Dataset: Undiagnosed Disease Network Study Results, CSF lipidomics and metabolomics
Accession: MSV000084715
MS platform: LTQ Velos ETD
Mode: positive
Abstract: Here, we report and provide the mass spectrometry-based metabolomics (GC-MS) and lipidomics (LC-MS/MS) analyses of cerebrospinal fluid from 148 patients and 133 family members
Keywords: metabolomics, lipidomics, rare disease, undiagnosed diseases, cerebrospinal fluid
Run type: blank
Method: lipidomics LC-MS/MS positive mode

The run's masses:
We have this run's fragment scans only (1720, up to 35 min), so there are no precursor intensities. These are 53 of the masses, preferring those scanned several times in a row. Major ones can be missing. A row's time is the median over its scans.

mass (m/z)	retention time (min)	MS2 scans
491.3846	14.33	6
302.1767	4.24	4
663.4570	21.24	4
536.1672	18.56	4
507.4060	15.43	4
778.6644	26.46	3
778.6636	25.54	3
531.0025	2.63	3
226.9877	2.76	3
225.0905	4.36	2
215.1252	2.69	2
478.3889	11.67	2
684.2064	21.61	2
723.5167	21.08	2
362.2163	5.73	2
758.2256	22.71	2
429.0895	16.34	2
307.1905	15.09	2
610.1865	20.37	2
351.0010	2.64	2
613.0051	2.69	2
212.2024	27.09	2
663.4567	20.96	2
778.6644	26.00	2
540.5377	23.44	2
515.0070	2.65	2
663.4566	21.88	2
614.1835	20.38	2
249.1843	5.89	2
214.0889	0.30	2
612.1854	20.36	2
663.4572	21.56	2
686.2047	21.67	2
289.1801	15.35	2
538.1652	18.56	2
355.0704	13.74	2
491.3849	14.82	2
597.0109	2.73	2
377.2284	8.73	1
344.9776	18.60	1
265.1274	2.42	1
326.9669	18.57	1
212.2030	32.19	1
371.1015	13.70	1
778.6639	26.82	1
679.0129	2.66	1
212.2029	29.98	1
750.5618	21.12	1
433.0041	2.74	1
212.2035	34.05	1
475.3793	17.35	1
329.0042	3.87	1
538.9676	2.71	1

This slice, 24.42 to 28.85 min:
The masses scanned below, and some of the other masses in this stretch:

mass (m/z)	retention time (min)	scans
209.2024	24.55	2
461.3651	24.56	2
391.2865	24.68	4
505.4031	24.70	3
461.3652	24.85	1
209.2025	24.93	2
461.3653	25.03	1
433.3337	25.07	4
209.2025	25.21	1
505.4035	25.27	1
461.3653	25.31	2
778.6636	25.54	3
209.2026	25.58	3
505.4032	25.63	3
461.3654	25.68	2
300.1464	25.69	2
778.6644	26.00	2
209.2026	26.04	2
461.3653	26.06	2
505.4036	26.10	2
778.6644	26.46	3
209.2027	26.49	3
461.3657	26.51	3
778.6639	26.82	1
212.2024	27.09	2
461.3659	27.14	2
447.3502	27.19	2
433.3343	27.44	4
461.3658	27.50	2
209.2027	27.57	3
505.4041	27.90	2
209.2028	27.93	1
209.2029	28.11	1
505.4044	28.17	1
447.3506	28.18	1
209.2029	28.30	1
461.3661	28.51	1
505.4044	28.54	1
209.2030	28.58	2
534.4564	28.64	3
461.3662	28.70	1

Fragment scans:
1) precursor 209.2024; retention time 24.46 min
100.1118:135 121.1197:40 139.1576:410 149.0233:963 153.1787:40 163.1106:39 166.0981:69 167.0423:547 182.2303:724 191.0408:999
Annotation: Ion formula probably C13H25N2+. This scan alone may not settle the call. Some main peaks are unassigned, so the spectrum may be mixed.

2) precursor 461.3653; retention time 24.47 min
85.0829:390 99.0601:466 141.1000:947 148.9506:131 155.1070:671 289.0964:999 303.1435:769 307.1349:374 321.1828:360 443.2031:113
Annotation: Ion formula probably C29H49O4+. This scan alone may not settle the call. Some main peaks are unassigned, so the spectrum may be mixed.

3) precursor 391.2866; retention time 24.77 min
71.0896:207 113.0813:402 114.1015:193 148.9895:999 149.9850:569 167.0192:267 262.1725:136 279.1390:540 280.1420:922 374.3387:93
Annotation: Ion formula probably C24H39O4+. This scan alone may not settle the call. Some main peaks are unassigned, so the spectrum may be mixed.

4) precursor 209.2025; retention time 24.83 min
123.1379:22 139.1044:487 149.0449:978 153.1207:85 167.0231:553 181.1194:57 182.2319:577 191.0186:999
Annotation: Composition C13H25N2+; not identified further. This scan alone may not settle the call. Some main peaks are unassigned, so the spectrum may be mixed.

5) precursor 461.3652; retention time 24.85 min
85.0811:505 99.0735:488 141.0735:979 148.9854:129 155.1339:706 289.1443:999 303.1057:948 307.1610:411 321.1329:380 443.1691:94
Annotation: Ion formula probably C29H49O4+. This scan alone may not settle the call. Some main peaks are unassigned, so the spectrum may be mixed.

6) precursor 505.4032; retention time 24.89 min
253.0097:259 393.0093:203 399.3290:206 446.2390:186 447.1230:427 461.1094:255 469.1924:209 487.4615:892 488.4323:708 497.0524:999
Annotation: Ion formula probably C30H53N2O4+. This scan alone may not settle the call. Some main peaks are unassigned, so the spectrum may be mixed.

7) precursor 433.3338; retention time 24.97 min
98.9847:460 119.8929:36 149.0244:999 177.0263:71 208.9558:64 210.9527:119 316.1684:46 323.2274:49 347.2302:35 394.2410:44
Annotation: Ion formula probably C27H45O4+.
Annotated peaks:
  149.0244 C8H5O3+
Possible structures for C27H44O4 [M+H]+ (probability):
  2-O-decyl 1-O-nonyl benzene-1,2-dicarboxylate, CCCCCCCCCCOC(=O)c1ccccc1C(=O)OCCCCCCCCC: 0.16
  none of these: 0.84

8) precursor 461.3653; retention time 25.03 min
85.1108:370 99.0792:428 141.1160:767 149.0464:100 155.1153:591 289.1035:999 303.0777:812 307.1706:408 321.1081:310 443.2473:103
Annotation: Ion formula probably C29H49O4+. This scan alone may not settle the call. Some main peaks are unassigned, so the spectrum may be mixed.

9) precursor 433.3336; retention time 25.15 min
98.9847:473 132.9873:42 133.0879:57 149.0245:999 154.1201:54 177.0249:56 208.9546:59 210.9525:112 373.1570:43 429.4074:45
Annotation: Ion formula probably C27H45O4+.
Annotated peaks:
  149.0245 C8H5O3+
Possible structures for C27H44O4 [M+H]+ (probability):
  2-O-decyl 1-O-nonyl benzene-1,2-dicarboxylate, CCCCCCCCCCOC(=O)c1ccccc1C(=O)OCCCCCCCCC: 0.16
  none of these: 0.84

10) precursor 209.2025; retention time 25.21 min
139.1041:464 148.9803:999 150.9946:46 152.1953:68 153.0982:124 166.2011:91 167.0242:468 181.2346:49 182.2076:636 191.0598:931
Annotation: Composition C13H25N2+; not identified further. This scan alone may not settle the call. Some main peaks are unassigned, so the spectrum may be mixed.

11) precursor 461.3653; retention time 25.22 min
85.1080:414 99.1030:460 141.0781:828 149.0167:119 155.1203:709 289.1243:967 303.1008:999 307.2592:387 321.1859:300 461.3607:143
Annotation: Ion formula probably C29H49O4+. This scan alone may not settle the call. Some main peaks are unassigned, so the spectrum may be mixed.

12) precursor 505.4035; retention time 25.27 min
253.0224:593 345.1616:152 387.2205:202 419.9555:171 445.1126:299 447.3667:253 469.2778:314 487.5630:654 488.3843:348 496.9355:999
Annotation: Likely siloxane background ion. This scan alone may not settle the call.

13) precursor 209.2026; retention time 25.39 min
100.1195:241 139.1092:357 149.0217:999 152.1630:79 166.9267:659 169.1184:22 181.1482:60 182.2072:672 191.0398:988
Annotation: Ion formula probably C13H25N2+. This scan alone may not settle the call. Some main peaks are unassigned, so the spectrum may be mixed.

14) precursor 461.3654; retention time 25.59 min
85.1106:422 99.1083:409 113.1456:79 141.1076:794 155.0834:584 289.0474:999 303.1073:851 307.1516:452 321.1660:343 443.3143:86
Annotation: Composition C29H49O4+; not identified further. This scan alone may not settle the call. Some main peaks are unassigned, so the spectrum may be mixed.

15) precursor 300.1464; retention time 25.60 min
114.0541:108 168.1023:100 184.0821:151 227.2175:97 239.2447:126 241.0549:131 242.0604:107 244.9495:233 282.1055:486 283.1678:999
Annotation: Mass differences fit C5H8O4 to 168.1023.

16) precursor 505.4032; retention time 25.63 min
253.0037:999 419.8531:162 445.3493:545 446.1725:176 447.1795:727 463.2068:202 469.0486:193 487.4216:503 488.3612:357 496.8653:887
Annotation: Ion formula probably C30H53N2O4+. This scan alone may not settle the call.

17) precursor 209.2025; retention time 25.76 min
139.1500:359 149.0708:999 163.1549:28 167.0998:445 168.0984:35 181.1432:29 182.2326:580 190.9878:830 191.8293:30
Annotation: Composition C13H25N2+; not identified further. This scan alone may not settle the call. Some main peaks are unassigned, so the spectrum may be mixed.

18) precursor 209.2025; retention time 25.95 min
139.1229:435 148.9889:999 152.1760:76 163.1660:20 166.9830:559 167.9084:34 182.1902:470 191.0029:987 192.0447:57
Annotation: Composition C13H25N2+; not identified further. This scan alone may not settle the call. Some main peaks are unassigned, so the spectrum may be mixed.

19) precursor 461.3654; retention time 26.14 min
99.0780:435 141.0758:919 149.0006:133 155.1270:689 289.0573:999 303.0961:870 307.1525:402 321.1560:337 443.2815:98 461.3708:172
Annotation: Ion formula probably C29H49O4+. This scan alone may not settle the call. Some main peaks are unassigned, so the spectrum may be mixed.

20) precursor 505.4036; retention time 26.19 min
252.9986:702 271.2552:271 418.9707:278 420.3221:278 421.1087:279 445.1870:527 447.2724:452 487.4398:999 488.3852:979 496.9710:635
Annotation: Likely siloxane background ion. This scan alone may not settle the call.

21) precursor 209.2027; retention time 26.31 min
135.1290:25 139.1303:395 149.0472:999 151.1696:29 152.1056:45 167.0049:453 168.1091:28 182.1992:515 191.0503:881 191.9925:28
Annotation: Composition C13H25N2+; not identified further. This scan alone may not settle the call. Some main peaks are unassigned, so the spectrum may be mixed.

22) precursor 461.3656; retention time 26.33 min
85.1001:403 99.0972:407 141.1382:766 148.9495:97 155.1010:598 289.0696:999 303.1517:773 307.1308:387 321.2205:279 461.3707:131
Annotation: Ion formula probably C29H49O4+. This scan alone may not settle the call. Some main peaks are unassigned, so the spectrum may be mixed.

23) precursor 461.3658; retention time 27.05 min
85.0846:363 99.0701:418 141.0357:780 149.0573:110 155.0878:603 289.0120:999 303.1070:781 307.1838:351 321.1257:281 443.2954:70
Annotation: Ion formula probably C29H49O4+. This scan alone may not settle the call. Some main peaks are unassigned, so the spectrum may be mixed.

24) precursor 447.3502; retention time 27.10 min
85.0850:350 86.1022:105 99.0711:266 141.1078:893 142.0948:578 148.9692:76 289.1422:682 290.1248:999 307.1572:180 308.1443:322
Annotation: Ion formula probably C28H47O4+. This scan alone may not settle the call. Some main peaks are unassigned, so the spectrum may be mixed.

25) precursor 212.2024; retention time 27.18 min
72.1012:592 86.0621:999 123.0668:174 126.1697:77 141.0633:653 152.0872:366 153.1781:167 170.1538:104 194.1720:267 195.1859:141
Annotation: Ion formula probably C13H26NO+. This scan alone may not settle the call. Some main peaks are unassigned, so the spectrum may be mixed.

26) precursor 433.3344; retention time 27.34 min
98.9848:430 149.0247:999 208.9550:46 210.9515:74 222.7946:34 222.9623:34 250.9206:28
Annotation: Ion formula probably C27H45O4+.
Annotated peaks:
  149.0247 C8H5O3+
Possible structures for C27H44O4 [M+H]+ (probability):
  2-O-decyl 1-O-nonyl benzene-1,2-dicarboxylate, CCCCCCCCCCOC(=O)c1ccccc1C(=O)OCCCCCCCCC: 0.16
  none of these: 0.84

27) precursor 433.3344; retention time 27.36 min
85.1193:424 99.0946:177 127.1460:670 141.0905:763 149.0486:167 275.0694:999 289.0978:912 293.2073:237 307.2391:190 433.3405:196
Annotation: No annotation.

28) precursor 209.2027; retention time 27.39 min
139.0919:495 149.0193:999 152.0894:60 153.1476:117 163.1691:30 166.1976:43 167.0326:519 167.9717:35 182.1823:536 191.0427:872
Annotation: Composition C13H25N2+; not identified further. This scan alone may not settle the call. Some main peaks are unassigned, so the spectrum may be mixed.

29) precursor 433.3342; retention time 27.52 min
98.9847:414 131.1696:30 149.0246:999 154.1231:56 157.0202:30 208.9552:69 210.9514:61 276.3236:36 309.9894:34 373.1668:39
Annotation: Ion formula probably C27H45O4+.
Annotated peaks:
  149.0246 C8H5O3+
Possible structures for C27H44O4 [M+H]+ (probability):
  2-O-decyl 1-O-nonyl benzene-1,2-dicarboxylate, CCCCCCCCCCOC(=O)c1ccccc1C(=O)OCCCCCCCCC: 0.16
  none of these: 0.84

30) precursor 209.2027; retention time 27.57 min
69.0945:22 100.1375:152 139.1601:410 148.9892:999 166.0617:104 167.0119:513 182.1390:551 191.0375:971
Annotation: Ion formula probably C13H25N2+. This scan alone may not settle the call. Some main peaks are unassigned, so the spectrum may be mixed.

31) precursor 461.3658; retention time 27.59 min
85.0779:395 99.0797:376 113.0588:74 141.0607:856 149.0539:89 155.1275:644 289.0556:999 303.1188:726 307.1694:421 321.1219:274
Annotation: Ion formula probably C29H49O4+. This scan alone may not settle the call. Some main peaks are unassigned, so the spectrum may be mixed.

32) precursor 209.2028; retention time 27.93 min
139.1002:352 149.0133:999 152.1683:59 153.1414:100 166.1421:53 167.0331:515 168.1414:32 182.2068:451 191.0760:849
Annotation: Composition C13H25N2+; not identified further. This scan alone may not settle the call. Some main peaks are unassigned, so the spectrum may be mixed.

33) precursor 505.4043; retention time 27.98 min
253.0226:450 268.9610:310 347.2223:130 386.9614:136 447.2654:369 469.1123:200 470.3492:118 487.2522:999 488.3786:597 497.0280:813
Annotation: Ion formula probably C30H53N2O4+. This scan alone may not settle the call.

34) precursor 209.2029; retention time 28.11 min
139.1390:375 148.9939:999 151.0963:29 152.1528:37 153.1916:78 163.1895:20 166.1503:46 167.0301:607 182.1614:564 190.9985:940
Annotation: Ion formula probably C13H25N2+. This scan alone may not settle the call. Some main peaks are unassigned, so the spectrum may be mixed.

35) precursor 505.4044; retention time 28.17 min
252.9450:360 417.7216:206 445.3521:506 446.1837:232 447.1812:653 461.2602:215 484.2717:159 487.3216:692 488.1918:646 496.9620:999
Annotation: Ion formula probably C30H53N2O4+. This scan alone may not settle the call. Some main peaks are unassigned, so the spectrum may be mixed.

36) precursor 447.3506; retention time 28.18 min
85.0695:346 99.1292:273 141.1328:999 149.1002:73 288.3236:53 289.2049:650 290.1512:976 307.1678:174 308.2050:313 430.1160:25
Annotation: Ion formula probably C28H47O4+. This scan alone may not settle the call. Some main peaks are unassigned, so the spectrum may be mixed.

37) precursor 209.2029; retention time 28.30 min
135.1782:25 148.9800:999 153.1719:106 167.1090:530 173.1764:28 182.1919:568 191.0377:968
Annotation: Composition C13H25N2+; not identified further. This scan alone may not settle the call. Some main peaks are unassigned, so the spectrum may be mixed.

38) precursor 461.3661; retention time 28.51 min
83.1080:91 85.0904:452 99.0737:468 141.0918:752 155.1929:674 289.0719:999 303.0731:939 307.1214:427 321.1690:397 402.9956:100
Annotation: Ion formula probably C29H49O4+. This scan alone may not settle the call. Some main peaks are unassigned, so the spectrum may be mixed.

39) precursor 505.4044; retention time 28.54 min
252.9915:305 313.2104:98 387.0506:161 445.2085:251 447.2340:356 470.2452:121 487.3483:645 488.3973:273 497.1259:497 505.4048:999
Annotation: Ion formula probably C30H53N2O4+. This scan alone may not settle the call. Some main peaks are unassigned, so the spectrum may be mixed.

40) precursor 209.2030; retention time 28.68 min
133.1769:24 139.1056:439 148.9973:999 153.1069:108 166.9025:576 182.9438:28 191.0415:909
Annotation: Ion formula probably C13H25N2+. This scan alone may not settle the call. Some main peaks are unassigned, so the spectrum may be mixed.

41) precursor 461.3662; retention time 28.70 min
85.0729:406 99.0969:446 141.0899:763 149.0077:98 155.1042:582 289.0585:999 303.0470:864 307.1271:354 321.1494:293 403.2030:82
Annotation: Ion formula probably C29H49O4+. This scan alone may not settle the call. Some main peaks are unassigned, so the spectrum may be mixed.

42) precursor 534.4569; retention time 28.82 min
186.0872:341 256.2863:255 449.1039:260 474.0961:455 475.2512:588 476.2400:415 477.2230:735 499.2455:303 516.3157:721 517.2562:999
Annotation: Ion formula probably C33H60NO4+. This scan alone may not settle the call.

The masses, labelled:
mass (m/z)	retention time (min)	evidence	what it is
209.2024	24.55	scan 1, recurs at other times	tentatively C13H25N2+ (the spectrum may be mixed) (perhaps background, or a peak's tail)
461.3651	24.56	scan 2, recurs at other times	tentatively C29H49O4+ (the spectrum may be mixed) (perhaps background, or a peak's tail)
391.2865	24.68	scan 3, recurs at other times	tentatively C24H39O4+ (the spectrum may be mixed) (perhaps background, or a peak's tail)
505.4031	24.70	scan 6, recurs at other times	tentatively C30H53N2O4+ (the spectrum may be mixed) (perhaps background, or a peak's tail)
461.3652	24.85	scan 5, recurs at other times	tentatively C29H49O4+ (the spectrum may be mixed) (perhaps background, or a peak's tail)
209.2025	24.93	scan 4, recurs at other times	probably C13H25N2+ (the spectrum may be mixed) (perhaps background, or a peak's tail)
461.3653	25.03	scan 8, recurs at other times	tentatively C29H49O4+ (the spectrum may be mixed) (perhaps background, or a peak's tail)
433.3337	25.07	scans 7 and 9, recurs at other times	tentatively C27H45O4+ (perhaps background, or a peak's tail)
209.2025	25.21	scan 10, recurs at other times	probably C13H25N2+ (the spectrum may be mixed) (perhaps background, or a peak's tail)
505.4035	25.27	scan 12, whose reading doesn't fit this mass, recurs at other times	unassigned (perhaps background, or a peak's tail)
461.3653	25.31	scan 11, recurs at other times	tentatively C29H49O4+ (the spectrum may be mixed) (perhaps background, or a peak's tail)
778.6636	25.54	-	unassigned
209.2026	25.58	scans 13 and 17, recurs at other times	tentatively C13H25N2+ (the spectrum may be mixed) (perhaps background, or a peak's tail)
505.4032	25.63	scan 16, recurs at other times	tentatively C30H53N2O4+ (perhaps background, or a peak's tail)
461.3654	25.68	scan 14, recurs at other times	probably C29H49O4+ (the spectrum may be mixed) (perhaps background, or a peak's tail)
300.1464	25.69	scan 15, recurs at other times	unassigned (perhaps background, or a peak's tail)
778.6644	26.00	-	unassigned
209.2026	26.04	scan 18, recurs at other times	probably C13H25N2+ (the spectrum may be mixed) (perhaps background, or a peak's tail)
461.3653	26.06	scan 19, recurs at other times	tentatively C29H49O4+ (the spectrum may be mixed) (perhaps background, or a peak's tail)
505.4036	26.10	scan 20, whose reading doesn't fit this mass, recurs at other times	unassigned (perhaps background, or a peak's tail)
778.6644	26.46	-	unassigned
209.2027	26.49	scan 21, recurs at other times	probably C13H25N2+ (the spectrum may be mixed) (perhaps background, or a peak's tail)
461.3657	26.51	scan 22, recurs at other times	tentatively C29H49O4+ (the spectrum may be mixed) (perhaps background, or a peak's tail)
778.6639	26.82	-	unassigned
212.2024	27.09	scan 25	tentatively C13H26NO+ (the spectrum may be mixed)
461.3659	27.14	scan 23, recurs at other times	tentatively C29H49O4+ (the spectrum may be mixed) (perhaps background, or a peak's tail)
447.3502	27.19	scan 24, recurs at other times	tentatively C28H47O4+ (the spectrum may be mixed) (perhaps background, or a peak's tail)
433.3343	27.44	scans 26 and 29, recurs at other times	tentatively C27H45O4+ (perhaps background, or a peak's tail)
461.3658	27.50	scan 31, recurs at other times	tentatively C29H49O4+ (the spectrum may be mixed) (perhaps background, or a peak's tail)
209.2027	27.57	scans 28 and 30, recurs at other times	probably C13H25N2+ (the spectrum may be mixed) (perhaps background, or a peak's tail)
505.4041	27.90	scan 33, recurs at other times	tentatively C30H53N2O4+ (perhaps background, or a peak's tail)
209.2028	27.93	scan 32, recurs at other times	probably C13H25N2+ (the spectrum may be mixed) (perhaps background, or a peak's tail)
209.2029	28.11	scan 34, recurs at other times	tentatively C13H25N2+ (the spectrum may be mixed) (perhaps background, or a peak's tail)
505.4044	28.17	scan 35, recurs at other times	tentatively C30H53N2O4+ (the spectrum may be mixed) (perhaps background, or a peak's tail)
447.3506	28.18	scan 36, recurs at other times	tentatively C28H47O4+ (the spectrum may be mixed) (perhaps background, or a peak's tail)
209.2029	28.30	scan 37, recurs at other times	probably C13H25N2+ (the spectrum may be mixed) (perhaps background, or a peak's tail)
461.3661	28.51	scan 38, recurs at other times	tentatively C29H49O4+ (the spectrum may be mixed) (perhaps background, or a peak's tail)
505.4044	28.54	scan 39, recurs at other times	tentatively C30H53N2O4+ (the spectrum may be mixed) (perhaps background, or a peak's tail)
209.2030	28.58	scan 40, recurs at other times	tentatively C13H25N2+ (the spectrum may be mixed) (perhaps background, or a peak's tail)
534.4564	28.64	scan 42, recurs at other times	tentatively C33H60NO4+ (perhaps background, or a peak's tail)
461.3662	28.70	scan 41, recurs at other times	tentatively C29H49O4+ (the spectrum may be mixed) (perhaps background, or a peak's tail)